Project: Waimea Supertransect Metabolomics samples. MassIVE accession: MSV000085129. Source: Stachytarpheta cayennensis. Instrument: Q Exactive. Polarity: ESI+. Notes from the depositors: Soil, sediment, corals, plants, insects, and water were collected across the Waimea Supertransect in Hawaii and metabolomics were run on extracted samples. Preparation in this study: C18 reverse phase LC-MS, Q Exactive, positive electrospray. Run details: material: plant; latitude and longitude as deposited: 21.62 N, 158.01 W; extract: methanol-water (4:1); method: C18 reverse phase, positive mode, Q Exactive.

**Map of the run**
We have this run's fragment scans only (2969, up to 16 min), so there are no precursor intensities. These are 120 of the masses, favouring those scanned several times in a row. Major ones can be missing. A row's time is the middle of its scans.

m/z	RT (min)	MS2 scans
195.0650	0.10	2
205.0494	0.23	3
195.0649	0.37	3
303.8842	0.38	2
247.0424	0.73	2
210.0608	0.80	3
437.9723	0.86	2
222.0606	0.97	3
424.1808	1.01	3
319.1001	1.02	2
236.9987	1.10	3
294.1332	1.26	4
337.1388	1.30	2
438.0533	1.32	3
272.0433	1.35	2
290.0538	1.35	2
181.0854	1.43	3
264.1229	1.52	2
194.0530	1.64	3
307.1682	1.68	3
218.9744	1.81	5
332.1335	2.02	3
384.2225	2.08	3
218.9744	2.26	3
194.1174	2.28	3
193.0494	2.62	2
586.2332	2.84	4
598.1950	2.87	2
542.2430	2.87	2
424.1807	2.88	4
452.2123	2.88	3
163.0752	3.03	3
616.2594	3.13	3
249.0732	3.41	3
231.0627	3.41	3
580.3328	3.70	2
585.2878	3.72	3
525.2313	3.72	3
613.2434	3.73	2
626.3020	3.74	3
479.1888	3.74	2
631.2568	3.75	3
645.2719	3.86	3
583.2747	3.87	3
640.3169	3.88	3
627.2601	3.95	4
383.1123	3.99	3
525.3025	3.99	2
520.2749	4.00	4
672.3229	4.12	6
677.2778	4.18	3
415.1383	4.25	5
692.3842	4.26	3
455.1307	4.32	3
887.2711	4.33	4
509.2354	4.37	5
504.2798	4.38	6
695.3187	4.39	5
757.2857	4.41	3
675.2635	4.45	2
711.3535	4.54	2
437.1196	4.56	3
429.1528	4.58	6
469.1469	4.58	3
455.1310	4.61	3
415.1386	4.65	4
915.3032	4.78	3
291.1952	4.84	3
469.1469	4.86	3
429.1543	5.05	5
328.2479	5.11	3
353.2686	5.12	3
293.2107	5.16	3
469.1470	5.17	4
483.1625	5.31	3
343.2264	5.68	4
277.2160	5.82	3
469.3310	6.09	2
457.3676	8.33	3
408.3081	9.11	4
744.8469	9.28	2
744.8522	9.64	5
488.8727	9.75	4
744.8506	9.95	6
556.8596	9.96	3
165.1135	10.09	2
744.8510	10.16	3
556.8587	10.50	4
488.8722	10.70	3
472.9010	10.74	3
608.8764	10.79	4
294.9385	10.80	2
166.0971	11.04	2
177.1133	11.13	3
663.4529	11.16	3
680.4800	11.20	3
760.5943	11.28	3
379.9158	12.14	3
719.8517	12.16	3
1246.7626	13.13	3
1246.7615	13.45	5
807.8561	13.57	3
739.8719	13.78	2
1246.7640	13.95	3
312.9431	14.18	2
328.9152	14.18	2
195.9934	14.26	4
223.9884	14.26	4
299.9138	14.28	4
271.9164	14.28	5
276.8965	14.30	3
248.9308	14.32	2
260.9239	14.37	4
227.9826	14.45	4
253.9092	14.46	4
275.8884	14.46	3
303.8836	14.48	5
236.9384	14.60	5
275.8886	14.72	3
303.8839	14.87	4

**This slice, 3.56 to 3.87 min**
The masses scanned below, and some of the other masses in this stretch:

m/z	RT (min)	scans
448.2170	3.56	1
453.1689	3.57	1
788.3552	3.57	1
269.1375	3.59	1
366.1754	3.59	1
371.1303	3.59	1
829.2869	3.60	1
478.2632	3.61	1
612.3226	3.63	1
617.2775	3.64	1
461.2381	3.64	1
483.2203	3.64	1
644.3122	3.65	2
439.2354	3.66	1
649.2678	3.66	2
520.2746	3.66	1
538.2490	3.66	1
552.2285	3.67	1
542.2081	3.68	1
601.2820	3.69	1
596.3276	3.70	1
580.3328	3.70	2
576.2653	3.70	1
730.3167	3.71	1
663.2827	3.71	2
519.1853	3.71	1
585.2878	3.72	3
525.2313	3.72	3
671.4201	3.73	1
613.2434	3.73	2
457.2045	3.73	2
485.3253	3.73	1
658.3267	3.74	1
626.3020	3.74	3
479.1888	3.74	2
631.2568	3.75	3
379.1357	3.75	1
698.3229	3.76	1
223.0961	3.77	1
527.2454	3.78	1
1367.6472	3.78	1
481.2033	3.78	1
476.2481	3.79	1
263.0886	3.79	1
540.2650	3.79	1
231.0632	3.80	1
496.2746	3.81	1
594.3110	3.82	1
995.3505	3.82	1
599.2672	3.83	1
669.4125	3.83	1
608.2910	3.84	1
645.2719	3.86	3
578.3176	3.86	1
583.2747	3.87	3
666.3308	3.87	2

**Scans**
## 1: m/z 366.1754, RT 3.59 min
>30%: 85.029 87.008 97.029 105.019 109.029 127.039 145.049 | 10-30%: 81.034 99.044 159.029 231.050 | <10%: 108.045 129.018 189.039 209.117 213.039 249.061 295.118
Likely formula C15H24O9 ([M+NH4]+, ion C15H28NO9+). Confidence 0.99.
Fragment ions: 81.034 = C5H5O+; 85.029 = C4H5O2+; 87.008 = C3H3O3+; 97.029 = C5H5O2+; 99.044 = C5H7O2+; 105.019 = C3H5O4+; 109.029 = C6H5O2+; 127.039 = C6H7O3+; 145.049 = C6H9O4+; 159.029 = C6H7O5+; 189.039 = C7H9O6+ (loss of C8H19NO3); 209.117 = C12H17O3+; 249.061 = C9H13O8+ (loss of C6H15NO); 295.118 = C15H19O6+
Ranked candidates for C15H24O9 [M+NH4]+: CCC=CCCOC1OC(COC(=O)CC(=O)O)C(O)C(O)C1O, p=0.43; not listed, p=0.57

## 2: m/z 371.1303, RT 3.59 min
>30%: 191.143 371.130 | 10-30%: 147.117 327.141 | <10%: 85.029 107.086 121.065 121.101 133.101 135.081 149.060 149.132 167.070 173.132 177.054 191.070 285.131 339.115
Appears at about the same time as scan 1, and the two masses fit one molecule, C15H24O9, as [M+NH4]+ there and [M+Na]+ here. The ion is then C15H24NaO9+.
Fragment ions: 85.029 = C4H5O2+; 107.086 = C8H11+; 121.065 = C8H9O+; 121.101 = C9H13+; 133.101 = C10H13+; 135.081 = C9H11O+; 147.117 = C11H15+; 149.060 = C9H9O2+; 149.132 = C11H17+; 167.070 = C9H11O3+; 173.132 = C13H17+; 177.054 = C10H9O3+; 191.070 = C11H11O3+; 191.143 = C13H19O+ (loss of C2H5NaO8); 285.131 = C12H22NaO6+ (loss of C3H2O3); 327.141 = C14H24NaO7+ (loss of CO2); 371.130 = precursor

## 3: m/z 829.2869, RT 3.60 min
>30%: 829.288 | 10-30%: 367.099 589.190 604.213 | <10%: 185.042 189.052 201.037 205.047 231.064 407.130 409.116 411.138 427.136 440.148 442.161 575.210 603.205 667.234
Losses from the precursor: C6H10O5 to 667.234.

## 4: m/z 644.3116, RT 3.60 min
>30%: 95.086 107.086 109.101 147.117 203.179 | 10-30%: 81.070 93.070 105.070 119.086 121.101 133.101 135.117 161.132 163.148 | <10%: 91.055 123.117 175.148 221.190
Tentative composition C27H50NO16+. This ion alone may not settle the call. Confidence 0.75.
Fragment ions: 81.070 = C6H9+; 91.055 = C7H7+; 93.070 = C7H9+; 95.086 = C7H11+; 105.070 = C8H9+; 107.086 = C8H11+; 109.101 = C8H13+; 119.086 = C9H11+; 121.101 = C9H13+; 123.117 = C9H15+; 133.101 = C10H13+; 135.117 = C10H15+; 147.117 = C11H15+; 161.132 = C12H17+; 163.148 = C12H19+; 175.148 = C13H19+; 203.179 = C15H23+; 221.190 = C15H25O+

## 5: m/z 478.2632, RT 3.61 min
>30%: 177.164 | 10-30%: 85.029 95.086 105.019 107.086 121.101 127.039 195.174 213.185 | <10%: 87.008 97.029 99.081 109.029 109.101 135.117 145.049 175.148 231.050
Likely formula C22H36O10 ([M+NH4]+, ion C22H40NO10+). Confidence 0.98.
Fragment ions: 85.029 = C4H5O2+; 87.008 = C3H3O3+; 95.086 = C7H11+; 97.029 = C5H5O2+; 99.081 = C6H11O+; 105.019 = C3H5O4+; 107.086 = C8H11+; 109.029 = C6H5O2+; 109.101 = C8H13+; 121.101 = C9H13+; 127.039 = C6H7O3+; 135.117 = C10H15+; 145.049 = C6H9O4+; 175.148 = C13H19+; 177.164 = C13H21+; 195.174 = C13H23O+; 213.185 = C13H25O2+; 231.050 = C9H11O7+

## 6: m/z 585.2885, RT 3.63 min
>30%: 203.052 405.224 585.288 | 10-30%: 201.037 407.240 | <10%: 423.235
Likely formula C27H46O12 ([M+Na]+, ion C27H46NaO12+). Confidence 0.99.
Fragment ions: 201.037 = C6H10NaO6+; 203.052 = C6H12NaO6+; 405.224 = C21H34NaO6+ (loss of C6H12O6); 407.240 = C21H36NaO6+ (loss of C6H10O6); 585.288 = precursor

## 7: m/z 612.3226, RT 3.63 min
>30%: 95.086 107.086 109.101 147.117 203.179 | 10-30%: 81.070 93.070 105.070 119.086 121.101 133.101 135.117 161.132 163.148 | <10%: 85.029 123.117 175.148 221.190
Likely formula C27H46O14 ([M+NH4]+, ion C27H50NO14+). Confidence 0.98.
Fragment ions: 81.070 = C6H9+; 85.029 = C4H5O2+; 93.070 = C7H9+; 95.086 = C7H11+; 105.070 = C8H9+; 107.086 = C8H11+; 109.101 = C8H13+; 119.086 = C9H11+; 121.101 = C9H13+; 123.117 = C9H15+; 133.101 = C10H13+; 135.117 = C10H15+; 147.117 = C11H15+; 161.132 = C12H17+; 163.148 = C12H19+; 175.148 = C13H19+; 203.179 = C15H23+; 221.190 = C15H25O+

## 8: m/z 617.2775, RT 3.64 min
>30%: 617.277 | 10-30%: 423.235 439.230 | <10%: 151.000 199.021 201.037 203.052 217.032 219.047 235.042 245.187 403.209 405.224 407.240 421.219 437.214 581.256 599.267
Comes out with scan 7, and the two masses fit one molecule, C27H46O14, as [M+NH4]+ there and [M+Na]+ here. The ion is then C27H46NaO14+.
Fragment ions: 151.000 = C5H4NaO4+; 199.021 = C6H8NaO6+; 201.037 = C6H10NaO6+; 203.052 = C6H12NaO6+; 217.032 = C6H10NaO7+; 219.047 = C6H12NaO7+; 235.042 = C6H12NaO8+; 245.187 = C15H26NaO+; 403.209 = C21H32NaO6+; 405.224 = C21H34NaO6+; 407.240 = C21H36NaO6+; 421.219 = C21H34NaO7+ (loss of C6H12O7); 423.235 = C21H36NaO7+ (loss of C6H10O7); 437.214 = C21H34NaO8+ (loss of C6H12O6); 439.230 = C21H36NaO8+ (loss of C6H10O6); 599.267 = C27H44NaO13+ (loss of H2O); 617.277 = precursor

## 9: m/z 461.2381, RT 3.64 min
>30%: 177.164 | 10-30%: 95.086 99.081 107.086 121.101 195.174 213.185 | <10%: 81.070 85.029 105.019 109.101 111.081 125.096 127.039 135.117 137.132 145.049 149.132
Elutes with scan 5, and together they fit one molecule, C22H36O10, as [M+NH4]+ there and [M+H]+ here. The ion is then C22H37O10+.
Fragment ions: 81.070 = C6H9+; 85.029 = C4H5O2+; 95.086 = C7H11+; 99.081 = C6H11O+; 105.019 = C3H5O4+; 107.086 = C8H11+; 111.081 = C7H11O+; 121.101 = C9H13+; 125.096 = C8H13O+; 127.039 = C6H7O3+; 135.117 = C10H15+; 137.132 = C10H17+; 177.164 = C13H21+; 195.174 = C13H23O+; 213.185 = C13H25O2+

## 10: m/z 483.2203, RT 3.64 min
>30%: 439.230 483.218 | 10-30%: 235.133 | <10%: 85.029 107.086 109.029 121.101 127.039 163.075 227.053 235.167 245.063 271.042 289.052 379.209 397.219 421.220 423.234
Appears at about the same time as scan 5, and the two masses fit one molecule, C22H36O10, as [M+NH4]+ there and [M+Na]+ here. Without that clue: Tentative formulas, best first: C22H36NaO10+ 0.12.

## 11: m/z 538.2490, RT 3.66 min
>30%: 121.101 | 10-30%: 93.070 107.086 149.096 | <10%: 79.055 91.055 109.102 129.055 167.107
Likely formula C23H36O13 ([M+NH4]+, ion C23H40NO13+). Confidence 0.94.
Fragment ions: 79.055 = C6H7+; 93.070 = C7H9+; 107.086 = C8H11+; 121.101 = C9H13+; 149.096 = C10H13O+; 167.107 = C10H15O2+

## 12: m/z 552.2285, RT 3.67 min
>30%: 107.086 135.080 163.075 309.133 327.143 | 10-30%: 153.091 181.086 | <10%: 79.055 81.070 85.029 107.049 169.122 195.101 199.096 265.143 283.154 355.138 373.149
Likely formula C23H34O14 ([M+NH4]+, ion C23H38NO14+). Confidence 0.83.
Fragment ions: 79.055 = C6H7+; 81.070 = C6H9+; 107.049 = C7H7O+; 107.086 = C8H11+; 135.080 = C9H11O+; 153.091 = C9H13O2+; 163.075 = C10H11O2+; 181.086 = C10H13O3+; 309.133 = C16H21O6+; 327.143 = C16H23O7+; 373.149 = C17H25O9+ (loss of C6H13NO5)

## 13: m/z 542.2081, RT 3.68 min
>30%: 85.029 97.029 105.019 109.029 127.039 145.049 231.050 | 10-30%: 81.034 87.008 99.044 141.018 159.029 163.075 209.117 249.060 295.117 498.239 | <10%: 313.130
Likely formula C21H32O15 ([M+NH4]+, ion C21H36NO15+). Confidence 0.93.
Fragment ions: 81.034 = C5H5O+; 85.029 = C4H5O2+; 87.008 = C3H3O3+; 97.029 = C5H5O2+; 99.044 = C5H7O2+; 105.019 = C3H5O4+; 109.029 = C6H5O2+; 127.039 = C6H7O3+; 141.018 = C6H5O4+; 145.049 = C6H9O4+; 159.029 = C6H7O5+; 163.075 = C10H11O2+; 209.117 = C12H17O3+; 231.050 = C9H11O7+; 249.060 = C9H13O8+; 295.117 = C15H19O6+

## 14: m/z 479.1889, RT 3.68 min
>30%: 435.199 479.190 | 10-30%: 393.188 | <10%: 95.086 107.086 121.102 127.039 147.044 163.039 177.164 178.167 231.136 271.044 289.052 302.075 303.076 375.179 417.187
Likely formula C22H32O10 ([M+Na]+, ion C22H32NaO10+). Confidence 0.96.
Fragment ions: 95.086 = C7H11+; 107.086 = C8H11+; 121.102 = C9H13+; 147.044 = C9H7O2+; 163.039 = C9H7O3+; 177.164 = C13H21+; 231.136 = C13H20NaO2+; 375.179 = C19H28NaO6+ (loss of C3H4O4); 393.188 = C19H30NaO7+ (loss of C3H2O3); 435.199 = C21H32NaO8+ (loss of CO2); 479.190 = precursor

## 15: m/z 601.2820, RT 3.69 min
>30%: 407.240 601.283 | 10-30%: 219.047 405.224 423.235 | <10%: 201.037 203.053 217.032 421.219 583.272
Likely formula C27H46O13 ([M+Na]+, ion C27H46NaO13+). Confidence 0.98.
Fragment ions: 201.037 = C6H10NaO6+; 217.032 = C6H10NaO7+; 219.047 = C6H12NaO7+; 405.224 = C21H34NaO6+ (loss of C6H12O7); 407.240 = C21H36NaO6+ (loss of C6H10O7); 421.219 = C21H34NaO7+ (loss of C6H12O6); 423.235 = C21H36NaO7+ (loss of C6H10O6); 583.272 = C27H44NaO12+ (loss of H2O); 601.283 = precursor

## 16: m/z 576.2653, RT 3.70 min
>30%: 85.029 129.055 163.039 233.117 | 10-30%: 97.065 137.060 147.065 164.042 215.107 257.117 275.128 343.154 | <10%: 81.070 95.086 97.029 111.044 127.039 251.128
Likely formula C26H38O13 ([M+NH4]+, ion C26H42NO13+). A better scan would help confirm this. Confidence 0.91.
Fragment ions: 81.070 = C6H9+; 85.029 = C4H5O2+; 95.086 = C7H11+; 97.029 = C5H5O2+; 97.065 = C6H9O+; 111.044 = C6H7O2+; 127.039 = C6H7O3+; 129.055 = C6H9O3+; 137.060 = C8H9O2+; 147.065 = C6H11O4+; 163.039 = C9H7O3+; 215.107 = C14H15O2+; 233.117 = C14H17O3+; 251.128 = C14H19O4+; 257.117 = C16H17O3+; 275.128 = C16H19O4+

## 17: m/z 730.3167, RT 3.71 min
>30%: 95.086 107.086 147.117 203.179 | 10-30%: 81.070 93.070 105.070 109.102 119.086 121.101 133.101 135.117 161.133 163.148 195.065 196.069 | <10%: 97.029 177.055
By mass alone: 163.148 C12H19+, 161.133 C12H17+, 147.117 C11H15+, 135.117 C10H15+, 133.101 C10H13+, 121.101 C9H13+, 119.086 C9H11+, 109.102 C8H13+, 107.086 C8H11+, 105.070 C8H9+, 97.029 C5H5O2+, 95.086 C7H11+, 93.070 C7H9+, 81.070 C6H9+.

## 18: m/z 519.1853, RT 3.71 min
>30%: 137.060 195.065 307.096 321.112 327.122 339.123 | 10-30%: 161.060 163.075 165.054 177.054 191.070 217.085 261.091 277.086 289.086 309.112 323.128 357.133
Tentative composition C26H31O11+. Confidence 0.78.
Fragment ions: 137.060 = C8H9O2+; 161.060 = C10H9O2+; 163.075 = C10H11O2+; 165.054 = C9H9O3+; 177.054 = C10H9O3+; 191.070 = C11H11O3+; 195.065 = C10H11O4+; 217.085 = C13H13O3+; 261.091 = C18H13O2+; 277.086 = C18H13O3+; 307.096 = C19H15O4+; 309.112 = C19H17O4+; 321.112 = C20H17O4+ (loss of C6H14O7); 323.128 = C20H19O4+ (loss of C6H12O7); 327.122 = C19H19O5+ (loss of C7H12O6); 339.123 = C20H19O5+ (loss of C6H12O6); 357.133 = C20H21O6+ (loss of C6H10O5)

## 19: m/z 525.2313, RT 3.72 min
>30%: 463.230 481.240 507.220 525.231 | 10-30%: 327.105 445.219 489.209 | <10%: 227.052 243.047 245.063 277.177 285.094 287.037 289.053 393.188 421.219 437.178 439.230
Likely formula C24H38O11 ([M+Na]+, ion C24H38NaO11+). Confidence 0.97.
Fragment ions: 227.052 = C8H12NaO6+; 243.047 = C8H12NaO7+; 245.063 = C8H14NaO7+; 277.177 = C15H26NaO3+; 285.094 = C11H18NaO7+; 287.037 = C9H12NaO9+; 289.053 = C9H14NaO9+; 327.105 = C13H20NaO8+ (loss of C11H18O3); 393.188 = C19H30NaO7+ (loss of C5H8O4); 421.219 = C21H34NaO7+ (loss of C3H4O4); 437.178 = C20H30NaO9+ (loss of C4H8O2); 439.230 = C21H36NaO8+ (loss of C3H2O3); 445.219 = C23H34NaO7+ (loss of CH4O4); 463.230 = C23H36NaO8+ (loss of CH2O3); 481.240 = C23H38NaO9+ (loss of CO2); 507.220 = C24H36NaO10+ (loss of H2O); 525.231 = precursor

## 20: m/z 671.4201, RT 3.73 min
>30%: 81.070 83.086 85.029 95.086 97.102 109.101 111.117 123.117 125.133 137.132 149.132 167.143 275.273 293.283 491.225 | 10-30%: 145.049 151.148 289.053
Likely formula C32H62O14 ([M+H]+, ion C32H63O14+). Confidence 0.94.
Fragment ions: 81.070 = C6H9+; 83.086 = C6H11+; 85.029 = C4H5O2+; 95.086 = C7H11+; 97.102 = C7H13+; 109.101 = C8H13+; 111.117 = C8H15+; 123.117 = C9H15+; 125.133 = C9H17+; 137.132 = C10H17+; 145.049 = C6H9O4+; 149.132 = C11H17+; 151.148 = C11H19+; 167.143 = C11H19O+; 275.273 = C20H35+; 293.283 = C20H37O+

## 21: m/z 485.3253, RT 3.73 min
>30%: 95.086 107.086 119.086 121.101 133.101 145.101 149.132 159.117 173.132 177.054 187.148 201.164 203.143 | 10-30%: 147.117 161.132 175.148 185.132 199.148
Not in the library, but it fragments like ilexgeninA (CC1CCC2(C(=O)O)CCC3(C)C(=CCC4C5(C)CCC(O)C(C)(C(=O)O)C5CCC43C)C2C1(C)O) offset by -18.0106 = -H2O. That gives C30H45O5+. Reads as water lost: an anhydro form, or an in-source dehydration ion of the same compound. The formula is firmer than the structure.
Fragment ions: 95.086 = C7H11+; 107.086 = C8H11+; 119.086 = C9H11+; 121.101 = C9H13+; 133.101 = C10H13+; 145.101 = C11H13+; 147.117 = C11H15+; 149.132 = C11H17+; 159.117 = C12H15+; 161.132 = C12H17+; 173.132 = C13H17+; 175.148 = C13H19+; 185.132 = C14H17+; 187.148 = C14H19+; 199.148 = C15H19+; 201.164 = C15H21+; 203.143 = C14H19O+

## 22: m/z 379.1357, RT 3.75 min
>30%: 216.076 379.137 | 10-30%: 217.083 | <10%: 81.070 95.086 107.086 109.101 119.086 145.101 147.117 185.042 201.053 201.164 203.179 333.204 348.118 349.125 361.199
Tentatively Acantrifoside E, CC=Cc1cc(OC)c(OC2OC(CO)C(O)C(O)C2O)c(OC)c1 or a related isomer (C17H24O8, [M+Na]+). Confidence 0.51.
Fragment ions: 81.070 = C6H9+; 95.086 = C7H11+; 107.086 = C8H11+; 109.101 = C8H13+; 119.086 = C9H11+; 145.101 = C11H13+; 147.117 = C11H15+; 185.042 = C6H10NaO5+ (loss of C11H14O3); 201.053 = C10H10NaO3+ (loss of C7H14O5); 216.076 = C11H13NaO3+•; 217.083 = C11H14NaO3+ (loss of C6H10O5); 348.118 = C16H21NaO7+•; 349.125 = C16H22NaO7+ (loss of CH2O); 379.137 = precursor

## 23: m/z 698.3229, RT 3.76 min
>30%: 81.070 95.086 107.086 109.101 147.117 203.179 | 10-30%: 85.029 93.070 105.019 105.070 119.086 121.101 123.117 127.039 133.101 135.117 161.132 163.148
Likely formula C30H48O17 ([M+NH4]+, ion C30H52NO17+). Confidence 0.74.
Fragment ions: 81.070 = C6H9+; 85.029 = C4H5O2+; 93.070 = C7H9+; 95.086 = C7H11+; 105.019 = C3H5O4+; 105.070 = C8H9+; 107.086 = C8H11+; 109.101 = C8H13+; 119.086 = C9H11+; 121.101 = C9H13+; 123.117 = C9H15+; 127.039 = C6H7O3+; 133.101 = C10H13+; 135.117 = C10H15+; 147.117 = C11H15+; 161.132 = C12H17+; 163.148 = C12H19+; 203.179 = C15H23+

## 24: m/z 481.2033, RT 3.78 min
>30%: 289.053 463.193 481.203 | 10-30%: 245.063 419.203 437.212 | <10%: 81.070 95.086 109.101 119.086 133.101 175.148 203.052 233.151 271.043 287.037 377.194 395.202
Likely formula C22H34O10 ([M+Na]+, ion C22H34NaO10+). Confidence 0.96.
Fragment ions: 95.086 = C7H11+; 119.086 = C9H11+; 133.101 = C10H13+; 175.148 = C13H19+; 233.151 = C13H22NaO2+; 245.063 = C8H14NaO7+; 287.037 = C9H12NaO9+ (loss of C13H22O); 289.053 = C9H14NaO9+ (loss of C13H20O); 377.194 = C19H30NaO6+ (loss of C3H4O4); 419.203 = C21H32NaO7+ (loss of CH2O3); 463.193 = C22H32NaO9+ (loss of H2O); 481.203 = precursor
Ranked candidates for C22H34O10 [M+Na]+: CC1=CC(O)CC(C)(C)C1C=CC(C)OC1OC(COC(=O)CC(=O)O)C(O)C(O)C1O (in silico), p=0.10; CC1=C(C=CC(C)O)C(C)(C)CC(OC2OC(COC(=O)CC(=O)O)C(O)C(O)C2O)C1 (in silico), p=0.04; not listed, p=0.86

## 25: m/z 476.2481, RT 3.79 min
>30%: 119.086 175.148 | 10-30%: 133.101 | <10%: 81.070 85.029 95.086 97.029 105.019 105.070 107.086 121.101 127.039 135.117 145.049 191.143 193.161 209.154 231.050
Appears at about the same time as scan 24, and together they fit one molecule, C22H34O10, as [M+Na]+ there and [M+NH4]+ here. So this ion is probably C22H38NO10+.
Fragment ions: 85.029 = C4H5O2+; 95.086 = C7H11+; 105.019 = C3H5O4+; 105.070 = C8H9+; 107.086 = C8H11+; 119.086 = C9H11+; 127.039 = C6H7O3+; 133.101 = C10H13+; 135.117 = C10H15+; 175.148 = C13H19+; 231.050 = C9H11O7+

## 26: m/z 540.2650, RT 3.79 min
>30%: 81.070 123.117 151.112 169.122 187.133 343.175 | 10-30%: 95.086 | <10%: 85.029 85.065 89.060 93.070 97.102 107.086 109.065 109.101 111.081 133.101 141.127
Likely formula C23H38O13 ([M+NH4]+, ion C23H42NO13+). Confidence 0.95.
Fragment ions: 81.070 = C6H9+; 85.065 = C5H9O+; 93.070 = C7H9+; 95.086 = C7H11+; 97.102 = C7H13+; 109.101 = C8H13+; 123.117 = C9H15+; 133.101 = C10H13+; 141.127 = C9H17O+; 151.112 = C10H15O+; 169.122 = C10H17O2+; 187.133 = C10H19O3+; 343.175 = C17H27O7+ (loss of C6H15NO6)

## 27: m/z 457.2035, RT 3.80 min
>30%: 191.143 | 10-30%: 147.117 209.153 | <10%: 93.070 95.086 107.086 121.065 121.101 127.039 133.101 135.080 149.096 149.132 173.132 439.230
Tentative composition C20H34NaO10+. This ion alone may not settle the call. Confidence 0.67.
Fragment ions: 121.065 = C8H9O+; 121.101 = C9H13+; 133.101 = C10H13+; 147.117 = C11H15+; 149.132 = C11H17+; 173.132 = C13H17+; 191.143 = C13H19O+; 209.153 = C13H21O2+

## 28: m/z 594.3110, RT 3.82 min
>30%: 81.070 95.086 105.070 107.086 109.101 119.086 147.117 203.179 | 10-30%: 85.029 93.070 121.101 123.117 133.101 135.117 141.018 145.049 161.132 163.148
Likely formula C27H44O13 ([M+NH4]+, ion C27H48NO13+). Confidence 0.99.
Fragment ions: 81.070 = C6H9+; 85.029 = C4H5O2+; 93.070 = C7H9+; 95.086 = C7H11+; 105.070 = C8H9+; 107.086 = C8H11+; 109.101 = C8H13+; 119.086 = C9H11+; 121.101 = C9H13+; 123.117 = C9H15+; 133.101 = C10H13+; 135.117 = C10H15+; 141.018 = C6H5O4+; 145.049 = C6H9O4+; 147.117 = C11H15+; 161.132 = C12H17+; 163.148 = C12H19+; 203.179 = C15H23+

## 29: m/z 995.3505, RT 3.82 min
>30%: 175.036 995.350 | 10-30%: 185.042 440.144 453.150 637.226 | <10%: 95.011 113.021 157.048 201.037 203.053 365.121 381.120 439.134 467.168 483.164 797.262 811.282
Likely formula C48H60O21 ([M+Na]+, ion C48H60NaO21+). Confidence 0.90.
Fragment ions: 95.011 = C3H4NaO2+; 113.021 = C3H6NaO3+; 157.048 = C5H10NaO4+; 175.036 = C8H8NaO3+; 185.042 = C6H10NaO5+; 201.037 = C6H10NaO6+; 203.053 = C6H12NaO6+; 365.121 = C16H22NaO8+; 381.120 = C18H21O9+; 439.134 = C31H19O3+; 440.144 = C22H25NaO8+•; 453.150 = C32H21O3+; 467.168 = C24H28NaO8+; 637.226 = C32H38NaO12+; 797.262 = C38H46NaO17+ (loss of C10H14O4); 995.350 = precursor
Ranked candidates for C48H60O21 [M+Na]+: COc1cc(C(O)C(CO)Oc2c(OC)cc(C3OCC4C(c5cc(OC)c(OC(COC6OC(CO)C(O)C(O)C6O)C(O)c6ccc(O)c(OC)c6)c(OC)c5)OCC34)cc2OC)ccc1O (in silico), p=0.09; COc1cc(C(O)C(CO)Oc2c(OC)cc(C3OCC4C(c5cc(OC)c(OC(CO)C(OC6OC(CO)C(O)C(O)C6O)c6ccc(O)c(OC)c6)c(OC)c5)OCC34)cc2OC)ccc1O (in silico), p=0.03; not listed, p=0.88

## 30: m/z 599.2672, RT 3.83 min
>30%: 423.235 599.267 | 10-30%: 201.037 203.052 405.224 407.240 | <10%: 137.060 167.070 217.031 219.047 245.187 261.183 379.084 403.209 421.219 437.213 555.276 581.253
Comes out with scan 28, and the two masses fit one molecule, C27H44O13, as [M+NH4]+ there and [M+Na]+ here. The ion is then C27H44NaO13+.
Fragment ions: 137.060 = C8H9O2+; 201.037 = C6H10NaO6+; 203.052 = C6H12NaO6+; 219.047 = C6H12NaO7+; 379.084 = C12H20NaO12+; 403.209 = C21H32NaO6+ (loss of C6H12O7); 405.224 = C21H34NaO6+ (loss of C6H10O7); 407.240 = C21H36NaO6+ (loss of C6H8O7); 421.219 = C21H34NaO7+ (loss of C6H10O6); 423.235 = C21H36NaO7+ (loss of C6H8O6); 555.276 = C26H44NaO11+ (loss of CO2); 599.267 = precursor

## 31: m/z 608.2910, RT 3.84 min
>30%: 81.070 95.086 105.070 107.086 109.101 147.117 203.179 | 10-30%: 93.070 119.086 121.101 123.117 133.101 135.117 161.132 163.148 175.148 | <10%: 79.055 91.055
Likely formula C27H42O14 ([M+NH4]+, ion C27H46NO14+). Confidence 0.98.
Fragment ions: 79.055 = C6H7+; 81.070 = C6H9+; 91.055 = C7H7+; 93.070 = C7H9+; 95.086 = C7H11+; 105.070 = C8H9+; 107.086 = C8H11+; 109.101 = C8H13+; 119.086 = C9H11+; 121.101 = C9H13+; 123.117 = C9H15+; 133.101 = C10H13+; 135.117 = C10H15+; 147.117 = C11H15+; 161.132 = C12H17+; 163.148 = C12H19+; 175.148 = C13H19+; 203.179 = C15H23+

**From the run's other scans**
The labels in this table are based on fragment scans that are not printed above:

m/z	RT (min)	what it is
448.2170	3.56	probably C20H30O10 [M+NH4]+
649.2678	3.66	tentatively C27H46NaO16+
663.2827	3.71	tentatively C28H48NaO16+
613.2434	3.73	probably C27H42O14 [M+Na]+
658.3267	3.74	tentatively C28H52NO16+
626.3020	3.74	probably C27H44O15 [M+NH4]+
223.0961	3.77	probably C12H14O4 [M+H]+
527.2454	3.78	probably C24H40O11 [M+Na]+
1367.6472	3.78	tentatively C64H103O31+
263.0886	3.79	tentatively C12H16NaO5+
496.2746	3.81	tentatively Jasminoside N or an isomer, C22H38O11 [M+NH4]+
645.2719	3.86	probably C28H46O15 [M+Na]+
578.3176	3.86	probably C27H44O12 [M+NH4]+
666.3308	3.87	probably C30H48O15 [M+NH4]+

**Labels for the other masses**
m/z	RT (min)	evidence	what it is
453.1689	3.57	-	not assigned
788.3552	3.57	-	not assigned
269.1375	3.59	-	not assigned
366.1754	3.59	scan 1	probably C15H24O9 [M+NH4]+
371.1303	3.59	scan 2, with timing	probably [M+Na]+ of the molecule that gives 366.1754 (C15H24O9)
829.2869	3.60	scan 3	not assigned
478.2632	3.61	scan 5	probably C22H36O10 [M+NH4]+
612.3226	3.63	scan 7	probably C27H46O14 [M+NH4]+
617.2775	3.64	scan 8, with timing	probably [M+Na]+ of the molecule that gives 612.3226 (C27H46O14)
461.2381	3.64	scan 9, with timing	probably [M+H]+ of the molecule that gives 478.2632 (C22H36O10)
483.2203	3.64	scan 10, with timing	probably [M+Na]+ of the molecule that gives 478.2632 (C22H36O10)
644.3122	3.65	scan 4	tentatively C27H50NO16+
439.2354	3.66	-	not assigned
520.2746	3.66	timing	probably [M+NH4]+ of the molecule that gives 525.2313 (C24H38O11)
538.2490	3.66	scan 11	probably C23H36O13 [M+NH4]+
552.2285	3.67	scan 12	probably C23H34O14 [M+NH4]+
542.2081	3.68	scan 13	probably C21H32O15 [M+NH4]+
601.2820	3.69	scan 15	probably C27H46O13 [M+Na]+
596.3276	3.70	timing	probably [M+NH4]+ of the molecule that gives 601.2820 (C27H46O13)
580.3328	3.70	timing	probably [M+NH4]+ of the molecule that gives 585.2878 (C27H46O12)
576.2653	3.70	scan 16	probably C26H38O13 [M+NH4]+
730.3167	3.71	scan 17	not assigned
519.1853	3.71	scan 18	tentatively C26H31O11+
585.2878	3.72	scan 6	probably C27H46O12 [M+Na]+
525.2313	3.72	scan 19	probably C24H38O11 [M+Na]+
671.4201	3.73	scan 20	probably C32H62O14 [M+H]+
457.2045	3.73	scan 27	tentatively C20H34NaO10+
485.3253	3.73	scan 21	C30H45O5+
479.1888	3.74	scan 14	probably C22H32O10 [M+Na]+
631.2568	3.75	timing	probably [M+Na]+ of the molecule that gives 626.3020 (C27H44O15)
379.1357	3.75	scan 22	tentatively Acantrifoside E or an isomer, C17H24O8 [M+Na]+
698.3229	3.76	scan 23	probably C30H48O17 [M+NH4]+
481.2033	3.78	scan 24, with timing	probably [M+Na]+ of the molecule that gives 476.2481 (C22H34O10)
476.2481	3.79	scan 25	probably C22H34O10 [M+NH4]+
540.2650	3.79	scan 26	probably C23H38O13 [M+NH4]+
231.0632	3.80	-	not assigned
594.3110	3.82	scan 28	probably C27H44O13 [M+NH4]+
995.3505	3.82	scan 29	probably C48H60O21 [M+Na]+
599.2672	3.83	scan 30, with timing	probably [M+Na]+ of the molecule that gives 594.3110 (C27H44O13)
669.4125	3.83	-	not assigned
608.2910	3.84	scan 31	probably C27H42O14 [M+NH4]+
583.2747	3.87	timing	probably [M+Na]+ of the molecule that gives 578.3176 (C27H44O12)

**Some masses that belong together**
- At 3.59 min, 2 masses probably come from one molecule, C15H24O9: 366.1754 [M+NH4]+ and 371.1303 [M+Na]+.
- At 3.61 min, 3 masses probably come from one molecule, C22H36O10: 478.2632 [M+NH4]+, 461.2381 [M+H]+ and 483.2203 [M+Na]+.
- At 3.63 min, 2 masses probably come from one molecule, C27H46O14: 612.3226 [M+NH4]+ and 617.2775 [M+Na]+.
- At 3.69 min, 2 masses probably come from one molecule, C27H46O13: 601.2820 [M+Na]+ and 596.3276 [M+NH4]+.
- At 3.72 min, 2 masses probably come from one molecule, C27H46O12: 585.2878 [M+Na]+ and 580.3328 [M+NH4]+.
- At 3.72 min, 2 masses probably come from one molecule, C24H38O11: 525.2313 [M+Na]+ and 520.2746 [M+NH4]+.
- At 3.74 min, 2 masses probably come from one molecule, C27H44O15: 626.3020 [M+NH4]+ and 631.2568 [M+Na]+.
- At 3.79 min, 2 masses probably come from one molecule, C22H34O10: 476.2481 [M+NH4]+ and 481.2033 [M+Na]+.
- At 3.82 min, 2 masses probably come from one molecule, C27H44O13: 594.3110 [M+NH4]+ and 599.2672 [M+Na]+.
- At 3.86 min, 2 masses probably come from one molecule, C27H44O12: 578.3176 [M+NH4]+ and 583.2747 [M+Na]+.